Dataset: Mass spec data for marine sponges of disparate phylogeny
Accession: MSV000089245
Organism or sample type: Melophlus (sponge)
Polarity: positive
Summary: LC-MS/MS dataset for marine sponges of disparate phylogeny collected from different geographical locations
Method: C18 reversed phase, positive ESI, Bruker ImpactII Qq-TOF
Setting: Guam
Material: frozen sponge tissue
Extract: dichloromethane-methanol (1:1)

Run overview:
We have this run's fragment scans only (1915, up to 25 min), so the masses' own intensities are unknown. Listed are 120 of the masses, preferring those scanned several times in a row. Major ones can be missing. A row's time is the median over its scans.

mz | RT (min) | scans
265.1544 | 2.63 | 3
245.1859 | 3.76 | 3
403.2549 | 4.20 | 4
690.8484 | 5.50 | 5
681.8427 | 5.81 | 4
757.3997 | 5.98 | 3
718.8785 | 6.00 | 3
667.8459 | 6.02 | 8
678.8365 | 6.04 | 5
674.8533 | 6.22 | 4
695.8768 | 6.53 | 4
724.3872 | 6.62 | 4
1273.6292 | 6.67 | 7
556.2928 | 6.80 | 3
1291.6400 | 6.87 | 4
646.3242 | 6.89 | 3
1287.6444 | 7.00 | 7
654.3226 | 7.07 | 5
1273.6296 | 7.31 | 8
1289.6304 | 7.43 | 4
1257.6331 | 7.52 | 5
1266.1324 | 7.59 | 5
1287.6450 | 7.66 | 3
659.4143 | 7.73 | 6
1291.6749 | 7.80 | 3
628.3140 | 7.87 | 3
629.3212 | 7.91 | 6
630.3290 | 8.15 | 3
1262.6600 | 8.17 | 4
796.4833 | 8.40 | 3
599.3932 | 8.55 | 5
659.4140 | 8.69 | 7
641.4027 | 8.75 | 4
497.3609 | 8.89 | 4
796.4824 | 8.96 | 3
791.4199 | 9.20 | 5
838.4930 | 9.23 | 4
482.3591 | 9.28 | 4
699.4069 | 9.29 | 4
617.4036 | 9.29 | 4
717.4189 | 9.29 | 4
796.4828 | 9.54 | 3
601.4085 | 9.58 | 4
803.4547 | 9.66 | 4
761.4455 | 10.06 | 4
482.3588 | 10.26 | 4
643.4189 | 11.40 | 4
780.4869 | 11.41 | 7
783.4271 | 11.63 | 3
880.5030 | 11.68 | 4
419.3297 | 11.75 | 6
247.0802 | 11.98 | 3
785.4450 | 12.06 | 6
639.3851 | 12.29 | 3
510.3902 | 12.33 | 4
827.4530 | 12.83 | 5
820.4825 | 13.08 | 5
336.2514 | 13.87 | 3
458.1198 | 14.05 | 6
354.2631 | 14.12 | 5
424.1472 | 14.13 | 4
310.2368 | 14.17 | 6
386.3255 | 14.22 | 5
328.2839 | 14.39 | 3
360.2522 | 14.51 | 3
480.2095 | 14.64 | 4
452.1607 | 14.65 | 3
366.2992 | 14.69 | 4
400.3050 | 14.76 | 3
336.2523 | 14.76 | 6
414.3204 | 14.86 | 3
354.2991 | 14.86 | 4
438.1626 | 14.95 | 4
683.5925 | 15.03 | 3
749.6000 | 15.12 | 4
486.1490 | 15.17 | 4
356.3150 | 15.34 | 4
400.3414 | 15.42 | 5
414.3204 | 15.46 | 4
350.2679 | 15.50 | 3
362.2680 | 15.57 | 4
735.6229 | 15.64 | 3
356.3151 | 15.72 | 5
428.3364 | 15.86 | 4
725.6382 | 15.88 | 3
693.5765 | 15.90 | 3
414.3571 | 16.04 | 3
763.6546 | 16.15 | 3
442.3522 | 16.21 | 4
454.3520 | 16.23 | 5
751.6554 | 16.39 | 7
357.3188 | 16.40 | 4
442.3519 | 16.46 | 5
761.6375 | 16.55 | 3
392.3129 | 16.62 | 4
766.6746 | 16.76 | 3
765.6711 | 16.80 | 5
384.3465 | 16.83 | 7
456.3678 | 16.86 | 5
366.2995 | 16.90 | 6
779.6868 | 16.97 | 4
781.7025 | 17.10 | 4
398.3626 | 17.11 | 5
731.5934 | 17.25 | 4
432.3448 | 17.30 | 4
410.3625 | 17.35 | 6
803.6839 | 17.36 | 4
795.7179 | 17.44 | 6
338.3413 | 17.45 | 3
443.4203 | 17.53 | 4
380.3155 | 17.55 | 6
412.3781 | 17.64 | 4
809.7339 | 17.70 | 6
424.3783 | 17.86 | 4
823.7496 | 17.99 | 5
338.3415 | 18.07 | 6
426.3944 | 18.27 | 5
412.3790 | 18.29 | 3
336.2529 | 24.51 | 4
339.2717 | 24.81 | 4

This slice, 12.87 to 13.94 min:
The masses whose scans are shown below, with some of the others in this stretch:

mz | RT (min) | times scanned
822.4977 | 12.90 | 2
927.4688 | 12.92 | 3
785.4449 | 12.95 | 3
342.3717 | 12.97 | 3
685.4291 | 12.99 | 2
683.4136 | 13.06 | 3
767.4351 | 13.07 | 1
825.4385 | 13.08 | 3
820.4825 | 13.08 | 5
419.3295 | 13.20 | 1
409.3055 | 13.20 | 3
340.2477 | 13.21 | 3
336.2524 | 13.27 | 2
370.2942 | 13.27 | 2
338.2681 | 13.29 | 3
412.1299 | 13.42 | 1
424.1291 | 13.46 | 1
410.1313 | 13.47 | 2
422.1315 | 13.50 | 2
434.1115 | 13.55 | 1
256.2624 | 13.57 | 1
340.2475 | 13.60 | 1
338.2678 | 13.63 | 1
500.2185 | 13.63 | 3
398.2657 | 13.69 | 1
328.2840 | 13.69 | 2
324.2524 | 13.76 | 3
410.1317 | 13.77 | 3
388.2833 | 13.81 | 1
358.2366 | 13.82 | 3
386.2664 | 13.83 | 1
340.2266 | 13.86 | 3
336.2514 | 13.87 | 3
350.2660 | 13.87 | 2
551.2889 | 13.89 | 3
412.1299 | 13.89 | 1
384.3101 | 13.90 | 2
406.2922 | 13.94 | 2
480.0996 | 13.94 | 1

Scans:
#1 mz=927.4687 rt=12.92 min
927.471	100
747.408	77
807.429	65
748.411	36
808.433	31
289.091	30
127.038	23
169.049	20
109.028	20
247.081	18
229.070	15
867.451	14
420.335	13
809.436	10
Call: Fragment formulas: 289.091 C12H17O8+, 169.049 C8H9O4+, 127.038 C6H7O3+, 109.028 C6H5O2+. C48H72NaO16+; most likely C48H72O16 as [M+Na]+. No structure assigned. Confidence 0.98.

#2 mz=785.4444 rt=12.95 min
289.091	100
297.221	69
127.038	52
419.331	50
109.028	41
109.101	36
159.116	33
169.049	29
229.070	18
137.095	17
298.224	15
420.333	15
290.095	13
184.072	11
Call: Fragments: 297.221 C21H29O+, 289.091 C12H17O8+, 127.038 C6H7O3+. Composition C44H65O12+; not identified further. Confidence 0.98.

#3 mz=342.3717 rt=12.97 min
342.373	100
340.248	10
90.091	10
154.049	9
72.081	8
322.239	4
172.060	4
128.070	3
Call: Composition C22H48NO+; not identified further. A better scan would help confirm this.

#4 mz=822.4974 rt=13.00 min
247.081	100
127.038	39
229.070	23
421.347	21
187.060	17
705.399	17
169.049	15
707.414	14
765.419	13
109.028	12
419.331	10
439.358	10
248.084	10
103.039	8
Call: Assigned product ions: 421.347 C30H45O+, 247.081 C10H15O7+, 229.070 C10H13O6+, 127.038 C6H7O3+. C44H72NO13+; most likely C44H68O13 as [M+NH4]+. No structure assigned. Confidence 0.93. Class: Prenol lipids.

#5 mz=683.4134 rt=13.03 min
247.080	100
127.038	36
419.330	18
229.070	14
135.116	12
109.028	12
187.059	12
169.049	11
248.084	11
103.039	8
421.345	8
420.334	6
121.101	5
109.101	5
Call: Assigned product ions: 419.330 C30H43O+, 247.080 C10H15O7+, 127.038 C6H7O3+. Best ion formula, uncertain: C40H59O9+. Confidence 0.87.

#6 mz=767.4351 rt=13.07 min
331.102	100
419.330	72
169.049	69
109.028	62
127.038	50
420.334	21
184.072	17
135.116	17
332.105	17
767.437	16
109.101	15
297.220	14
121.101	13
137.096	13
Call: Best ion formula, uncertain: C44H63O11+. Another ion of the same compound would help confirm this. Confidence 0.84.

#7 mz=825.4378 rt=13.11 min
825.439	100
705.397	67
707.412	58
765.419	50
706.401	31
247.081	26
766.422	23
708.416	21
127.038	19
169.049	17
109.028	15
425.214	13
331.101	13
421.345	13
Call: Peaks explained: 421.345 C30H45O+, 331.101 C14H19O9+, 247.081 C10H15O7+, 169.049 C8H9O4+, 127.038 C6H7O3+, 109.028 C6H5O2+. C44H66NaO13+; most likely C44H66O13 as [M+Na]+. No structure assigned. Confidence 0.81.

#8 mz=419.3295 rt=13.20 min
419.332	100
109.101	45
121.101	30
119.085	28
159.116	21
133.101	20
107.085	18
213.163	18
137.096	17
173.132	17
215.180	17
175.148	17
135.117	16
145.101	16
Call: Assigned product ions: 159.116 C12H15+, 133.101 C10H13+, 121.101 C9H13+, 119.085 C9H11+, 109.101 C8H13+, 107.085 C8H11+. Best ion formula, uncertain: C30H43O+. Confidence 0.76.

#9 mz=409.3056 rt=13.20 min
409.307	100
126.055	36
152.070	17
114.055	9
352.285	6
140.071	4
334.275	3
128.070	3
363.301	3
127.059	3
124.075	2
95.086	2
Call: Fragment formulas: 152.070 C8H10NO2+, 126.055 C6H8NO2+, 114.055 C5H8NO2+. Composition C23H41N2O4+; not identified further. Confidence 1.00.

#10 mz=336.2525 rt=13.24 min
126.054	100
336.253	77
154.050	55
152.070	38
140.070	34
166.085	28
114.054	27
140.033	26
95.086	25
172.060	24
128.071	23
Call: Assigned ions: 154.050 C7H8NO3+, 152.070 C8H10NO2+, 140.070 C7H10NO2+, 126.054 C6H8NO2+. C20H34NO3+; most likely C20H33NO3 as [M+H]+. No structure assigned. Confidence 0.84.

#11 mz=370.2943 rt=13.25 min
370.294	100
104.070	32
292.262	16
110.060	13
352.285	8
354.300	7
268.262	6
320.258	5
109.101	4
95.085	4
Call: Fragments: 352.285 C21H38NO3+, 292.262 C19H34NO+, 110.060 C6H8NO+, 104.070 C4H10NO2+. Composition C21H40NO4+; not identified further. Confidence 0.99.

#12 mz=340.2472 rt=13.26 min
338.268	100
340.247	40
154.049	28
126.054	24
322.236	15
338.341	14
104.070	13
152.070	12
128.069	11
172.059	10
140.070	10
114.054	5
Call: Fragments: 154.049 C7H8NO3+, 126.054 C6H8NO2+. C19H34NO4+; most likely C19H33NO4 as [M+H]+. No structure assigned.

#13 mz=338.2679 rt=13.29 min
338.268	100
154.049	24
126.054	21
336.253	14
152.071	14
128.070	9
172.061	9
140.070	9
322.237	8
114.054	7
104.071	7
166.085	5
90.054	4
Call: Fragments: 154.049 C7H8NO3+, 152.071 C8H10NO2+, 126.054 C6H8NO2+. [M+H]+ of C20H35NO3; probably CCCCCCCCCCCCCC(=O)c1c(O)c(C)n(C)c1O or a near isomer. Confidence 0.74.
Possible structures for C20H35NO3 [M+H]+ (probability): CCCCCCCCCCCCCC(=O)c1c(O)c(C)n(C)c1O (0.18); CC(C)CCCCCCCCCCC(O)=C1C(=O)C(C)N(C)C1=O (in silico) (0.07); 3-(1-hydroxypentadecylidene)-1-methylpyrrolidine-2,4-dione, CCCCCCCCCCCCCCC(O)=C1C(=O)CN(C)C1=O (0.05); CCC(C)CCCCCCCCCCC(O)=C1C(=O)CN(C)C1=O (0.04); not listed (0.66)

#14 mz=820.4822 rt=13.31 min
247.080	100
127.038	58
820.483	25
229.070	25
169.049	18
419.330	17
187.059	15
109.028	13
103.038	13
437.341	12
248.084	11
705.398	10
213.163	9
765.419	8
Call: Comes out with scan 7, and the two masses fit one molecule, C44H66O13, as [M+Na]+ there and [M+NH4]+ here. That would make the ion C44H70NO13+.

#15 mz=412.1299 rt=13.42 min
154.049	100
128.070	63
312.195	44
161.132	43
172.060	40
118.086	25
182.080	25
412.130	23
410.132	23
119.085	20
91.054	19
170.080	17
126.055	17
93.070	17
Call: Low-mass fragments fit 161.132 C12H17+, 119.085 C9H11+, 118.086 C5H12NO2+, 93.070 C7H9+, 91.054 C7H7+. Often a marker: 91.054 (benzyl or tropylium); isomers are possible.

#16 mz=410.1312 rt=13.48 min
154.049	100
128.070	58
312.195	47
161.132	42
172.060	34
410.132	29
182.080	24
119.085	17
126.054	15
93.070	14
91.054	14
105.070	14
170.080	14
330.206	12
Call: Low-mass fragments fit 161.132 C12H17+, 119.085 C9H11+, 105.070 C8H9+, 93.070 C7H9+, 91.054 C7H7+.

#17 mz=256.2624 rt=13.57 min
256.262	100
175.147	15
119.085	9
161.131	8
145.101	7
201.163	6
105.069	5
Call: Best ion formula, uncertain: C16H34NO+.

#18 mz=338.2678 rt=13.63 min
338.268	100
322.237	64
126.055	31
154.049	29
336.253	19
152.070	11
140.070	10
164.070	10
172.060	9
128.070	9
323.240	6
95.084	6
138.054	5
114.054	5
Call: Fragments: 322.237 C19H32NO3+, 164.070 C9H10NO2+, 154.049 C7H8NO3+, 152.070 C8H10NO2+, 140.070 C7H10NO2+, 126.055 C6H8NO2+. [M+H]+ of C20H35NO3; a weak lead is CCCCCCCCCCCCCC(=O)c1c(O)c(C)n(C)c1O or something close to it. Confidence 0.69.
Possible structures for C20H35NO3 [M+H]+ (probability): CCCCCCCCCCCCCC(=O)c1c(O)c(C)n(C)c1O (0.17); CC(C)CCCCCCCCCCC(O)=C1C(=O)C(C)N(C)C1=O (in silico) (0.07); 3-(1-hydroxypentadecylidene)-1-methylpyrrolidine-2,4-dione, CCCCCCCCCCCCCCC(O)=C1C(=O)CN(C)C1=O (0.05); CCC(C)CCCCCCCCCCC(O)=C1C(=O)CN(C)C1=O (0.04); not listed (0.67)

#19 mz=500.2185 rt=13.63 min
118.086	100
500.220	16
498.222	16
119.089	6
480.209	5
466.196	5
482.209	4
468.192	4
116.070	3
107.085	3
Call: Formula candidates: C26H31FN3O6+ 0.15; C27H32F2N3O2S+ 0.15. Low-mass fragments fit 118.086 C5H12NO2+.

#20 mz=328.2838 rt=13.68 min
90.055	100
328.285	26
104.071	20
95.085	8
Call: Peaks explained: 104.071 C4H10NO2+, 95.085 C7H11+, 90.055 C3H8NO2+. Composition C19H38NO3+; not identified further. Confidence 1.00. Class: Carboxylic acids and derivatives.
Possible structures for C19H37NO3 [M+H]+ (probability): 2-[hexadecanoyl(methyl)amino]acetic acid, CCCCCCCCCCCCCCCC(=O)N(C)CC(=O)O (0.13); Ala-C16:0, CCCCCCCCCCCCCCCC(=O)NC(C)C(=O)O (0.09); not listed (0.78)

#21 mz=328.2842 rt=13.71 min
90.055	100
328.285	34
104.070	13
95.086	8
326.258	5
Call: Fragment formulas: 104.070 C4H10NO2+, 95.086 C7H11+, 90.055 C3H8NO2+. Composition C19H38NO3+; not identified further. Confidence 1.00. Class: Carboxylic acids and derivatives.
Possible structures for C19H37NO3 [M+H]+ (probability): 2-[hexadecanoyl(methyl)amino]acetic acid, CCCCCCCCCCCCCCCC(=O)N(C)CC(=O)O (0.13); Ala-C16:0, CCCCCCCCCCCCCCCC(=O)NC(C)C(=O)O (0.09); not listed (0.78)

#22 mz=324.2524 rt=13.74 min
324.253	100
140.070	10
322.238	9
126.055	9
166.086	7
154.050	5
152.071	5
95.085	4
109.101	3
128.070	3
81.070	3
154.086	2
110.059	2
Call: Fragments: 140.070 C7H10NO2+, 126.055 C6H8NO2+. C19H34NO3+; most likely C19H33NO3 as [M+H]+. No structure assigned. Confidence 0.99. Class: Pyrrolidines.
Possible structures for C19H33NO3 [M+H]+ (probability): Melophlin O, CCC(C)CCCCCCCCC(O)=C1C(=O)C(C)N(C)C1=O (0.15); Melophlin N, CC(C)CCCCCCCCCC(O)=C1C(=O)C(C)N(C)C1=O (0.12); Melophlin C, CCCCCCCC(C)CCCC(O)=C1C(=O)C(C)N(C)C1=O (0.09); melophlin B, CCCCCCCCC(C)CCC(O)=C1C(=O)C(C)N(C)C1=O (0.06); not listed (0.58)

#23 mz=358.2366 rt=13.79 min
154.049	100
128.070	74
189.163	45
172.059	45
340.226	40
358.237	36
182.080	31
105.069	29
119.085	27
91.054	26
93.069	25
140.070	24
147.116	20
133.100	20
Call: Assigned product ions: 340.226 C22H30NO2+, 189.163 C14H21+, 154.049 C7H8NO3+, 128.070 C6H10NO2+. C22H32NO3+; most likely C22H31NO3 as [M+H]+. No structure assigned. Confidence 0.96.

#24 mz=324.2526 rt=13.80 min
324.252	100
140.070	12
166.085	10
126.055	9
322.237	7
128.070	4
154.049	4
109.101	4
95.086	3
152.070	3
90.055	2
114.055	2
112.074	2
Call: Assigned product ions: 166.085 C9H12NO2+, 140.070 C7H10NO2+, 128.070 C6H10NO2+, 126.055 C6H8NO2+. C19H34NO3+; most likely C19H33NO3 as [M+H]+. No structure assigned. Confidence 0.98. Class: Pyrrolidines.
Possible structures for C19H33NO3 [M+H]+ (probability): Melophlin O, CCC(C)CCCCCCCCC(O)=C1C(=O)C(C)N(C)C1=O (0.15); Melophlin N, CC(C)CCCCCCCCCC(O)=C1C(=O)C(C)N(C)C1=O (0.12); Melophlin C, CCCCCCCC(C)CCCC(O)=C1C(=O)C(C)N(C)C1=O (0.09); melophlin B, CCCCCCCCC(C)CCC(O)=C1C(=O)C(C)N(C)C1=O (0.06); not listed (0.58)

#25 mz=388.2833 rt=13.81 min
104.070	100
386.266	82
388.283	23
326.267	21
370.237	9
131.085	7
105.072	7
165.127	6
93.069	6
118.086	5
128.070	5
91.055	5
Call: Assigned ions: 131.085 C10H11+, 104.070 C4H10NO2+. Best ion formula, uncertain: C24H38NO3+.

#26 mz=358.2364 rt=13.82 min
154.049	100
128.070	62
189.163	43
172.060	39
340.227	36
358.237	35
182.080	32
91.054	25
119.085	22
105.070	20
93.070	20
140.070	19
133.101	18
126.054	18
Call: Fragments: 154.049 C7H8NO3+, 128.070 C6H10NO2+. C22H32NO3+; most likely C22H31NO3 as [M+H]+. No structure assigned. Confidence 0.96.

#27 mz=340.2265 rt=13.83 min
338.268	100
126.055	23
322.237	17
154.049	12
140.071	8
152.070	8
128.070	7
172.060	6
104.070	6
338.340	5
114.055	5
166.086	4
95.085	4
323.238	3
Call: Composition C22H30NO2+; not identified further. Another ion of the same compound would help confirm this. Much of the strong signal is not assigned to this ion.

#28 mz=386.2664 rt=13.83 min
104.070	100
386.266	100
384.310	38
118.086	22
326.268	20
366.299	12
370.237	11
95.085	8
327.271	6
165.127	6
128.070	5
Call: Low-mass fragments fit 118.086 C5H12NO2+, 104.070 C4H10NO2+, 95.085 C7H11+.

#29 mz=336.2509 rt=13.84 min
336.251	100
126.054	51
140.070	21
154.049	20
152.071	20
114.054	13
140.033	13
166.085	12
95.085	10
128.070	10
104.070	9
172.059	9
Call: Assigned product ions: 140.070 C7H10NO2+, 126.054 C6H8NO2+. C20H34NO3+; most likely C20H33NO3 as [M+H]+. No structure assigned. Confidence 0.84.

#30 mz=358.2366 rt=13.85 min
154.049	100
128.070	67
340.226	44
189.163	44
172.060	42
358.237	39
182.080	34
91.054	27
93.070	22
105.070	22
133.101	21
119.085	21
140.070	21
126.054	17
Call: Peaks explained: 340.226 C22H30NO2+, 154.049 C7H8NO3+, 128.070 C6H10NO2+. C22H32NO3+; most likely C22H31NO3 as [M+H]+. No structure assigned. Confidence 0.96.

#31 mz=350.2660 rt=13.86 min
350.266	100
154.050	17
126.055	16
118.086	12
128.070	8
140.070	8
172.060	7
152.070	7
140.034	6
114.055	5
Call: Peaks explained: 154.050 C7H8NO3+, 126.055 C6H8NO2+. Best ion formula, uncertain: C21H36NO3+. Confidence 0.70.

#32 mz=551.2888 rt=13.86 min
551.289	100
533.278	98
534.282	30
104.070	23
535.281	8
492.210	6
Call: Formula candidates: C33H40N2NaO4+ 0.58. Top candidate: [M+Na]+ of C33H40N2O4. If C33H40N2NaO4+: fragments: 533.278 C33H38N2NaO3+, 104.070 C4H10NO2+. Neutral losses: H2O to 533.278.

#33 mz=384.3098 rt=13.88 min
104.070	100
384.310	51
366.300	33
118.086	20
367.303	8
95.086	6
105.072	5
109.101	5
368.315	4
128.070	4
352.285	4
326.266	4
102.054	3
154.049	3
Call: Peaks explained: 366.300 C22H40NO3+, 104.070 C4H10NO2+. Composition C22H42NO4+; not identified further. Confidence 0.99.

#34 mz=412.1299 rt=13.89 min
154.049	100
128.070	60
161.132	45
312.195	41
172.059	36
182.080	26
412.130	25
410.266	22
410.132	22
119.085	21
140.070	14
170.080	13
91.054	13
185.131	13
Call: Low-mass fragments fit 161.132 C12H17+, 119.085 C9H11+, 91.054 C7H7+.

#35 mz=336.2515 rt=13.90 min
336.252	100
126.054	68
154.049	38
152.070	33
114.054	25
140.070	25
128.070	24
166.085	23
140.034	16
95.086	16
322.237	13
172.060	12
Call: Fragments: 154.049 C7H8NO3+, 152.070 C8H10NO2+, 140.070 C7H10NO2+, 128.070 C6H10NO2+, 126.054 C6H8NO2+, 114.054 C5H8NO2+. C20H34NO3+; most likely C20H33NO3 as [M+H]+. No structure assigned. Confidence 0.84.

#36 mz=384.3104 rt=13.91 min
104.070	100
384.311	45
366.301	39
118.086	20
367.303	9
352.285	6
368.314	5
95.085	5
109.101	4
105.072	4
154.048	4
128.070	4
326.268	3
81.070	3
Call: Peaks explained: 366.301 C22H40NO3+, 352.285 C21H38NO3+, 118.086 C5H12NO2+, 104.070 C4H10NO2+. Composition C22H42NO4+; not identified further. Confidence 0.99.

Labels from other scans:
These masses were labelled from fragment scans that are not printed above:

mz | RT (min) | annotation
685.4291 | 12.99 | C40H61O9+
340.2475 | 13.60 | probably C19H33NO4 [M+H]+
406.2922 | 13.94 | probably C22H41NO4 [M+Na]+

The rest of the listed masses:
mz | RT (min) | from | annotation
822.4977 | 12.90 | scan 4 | probably C44H68O13 [M+NH4]+
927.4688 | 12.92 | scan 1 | probably C48H72O16 [M+Na]+
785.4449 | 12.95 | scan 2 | C44H65O12+
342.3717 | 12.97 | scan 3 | probably C22H48NO+
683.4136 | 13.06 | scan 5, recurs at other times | tentatively C40H59O9+ (perhaps background, or a peak's tail)
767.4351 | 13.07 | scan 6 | tentatively C44H63O11+
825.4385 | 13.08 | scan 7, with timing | probably [M+Na]+ of the molecule that gives 820.4825 (C44H66O13)
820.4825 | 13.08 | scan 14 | probably C44H66O13 [M+NH4]+
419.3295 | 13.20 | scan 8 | tentatively C30H43O+
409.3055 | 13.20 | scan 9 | C23H41N2O4+
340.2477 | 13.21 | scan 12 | probably C19H33NO4 [M+H]+
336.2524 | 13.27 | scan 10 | probably C20H33NO3 [M+H]+
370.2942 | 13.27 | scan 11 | C21H40NO4+
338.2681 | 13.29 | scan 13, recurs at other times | likely CCCCCCCCCCCCCC(=O)c1c(O)c(C)n(C)c1O or an isomer, C20H35NO3 [M+H]+ (perhaps background, or a peak's tail)
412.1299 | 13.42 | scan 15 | no label
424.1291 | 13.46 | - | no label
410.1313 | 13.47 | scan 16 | no label
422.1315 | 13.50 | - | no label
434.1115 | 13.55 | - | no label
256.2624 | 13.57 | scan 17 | tentatively C16H34NO+
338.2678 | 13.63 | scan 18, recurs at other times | tentatively CCCCCCCCCCCCCC(=O)c1c(O)c(C)n(C)c1O or an isomer, C20H35NO3 [M+H]+ (perhaps background, or a peak's tail)
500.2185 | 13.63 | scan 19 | no label
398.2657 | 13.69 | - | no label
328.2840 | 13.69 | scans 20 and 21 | C19H38NO3+
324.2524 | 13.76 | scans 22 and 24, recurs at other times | probably C19H33NO3 [M+H]+ (perhaps background, or a peak's tail)
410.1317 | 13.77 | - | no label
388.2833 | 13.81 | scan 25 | tentatively C24H38NO3+
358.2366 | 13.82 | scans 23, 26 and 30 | probably C22H31NO3 [M+H]+
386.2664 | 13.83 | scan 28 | no label
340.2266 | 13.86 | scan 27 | probably C22H30NO2+ (the spectrum may be mixed)
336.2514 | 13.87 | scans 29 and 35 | probably C20H33NO3 [M+H]+
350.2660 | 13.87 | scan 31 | tentatively C21H36NO3+
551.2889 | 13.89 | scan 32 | no label
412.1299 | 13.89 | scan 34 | no label
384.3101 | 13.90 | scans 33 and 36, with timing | probably [M+H]+ of the molecule that gives 406.2922 (C22H41NO4)
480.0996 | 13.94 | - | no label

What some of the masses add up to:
- At 13.08 min, 2 masses probably come from one molecule, C44H66O13: 820.4825 [M+NH4]+ and 825.4385 [M+Na]+.
- At 13.94 min, 2 masses probably come from one molecule, C22H41NO4: 406.2922 [M+Na]+ and 384.3101 [M+H]+.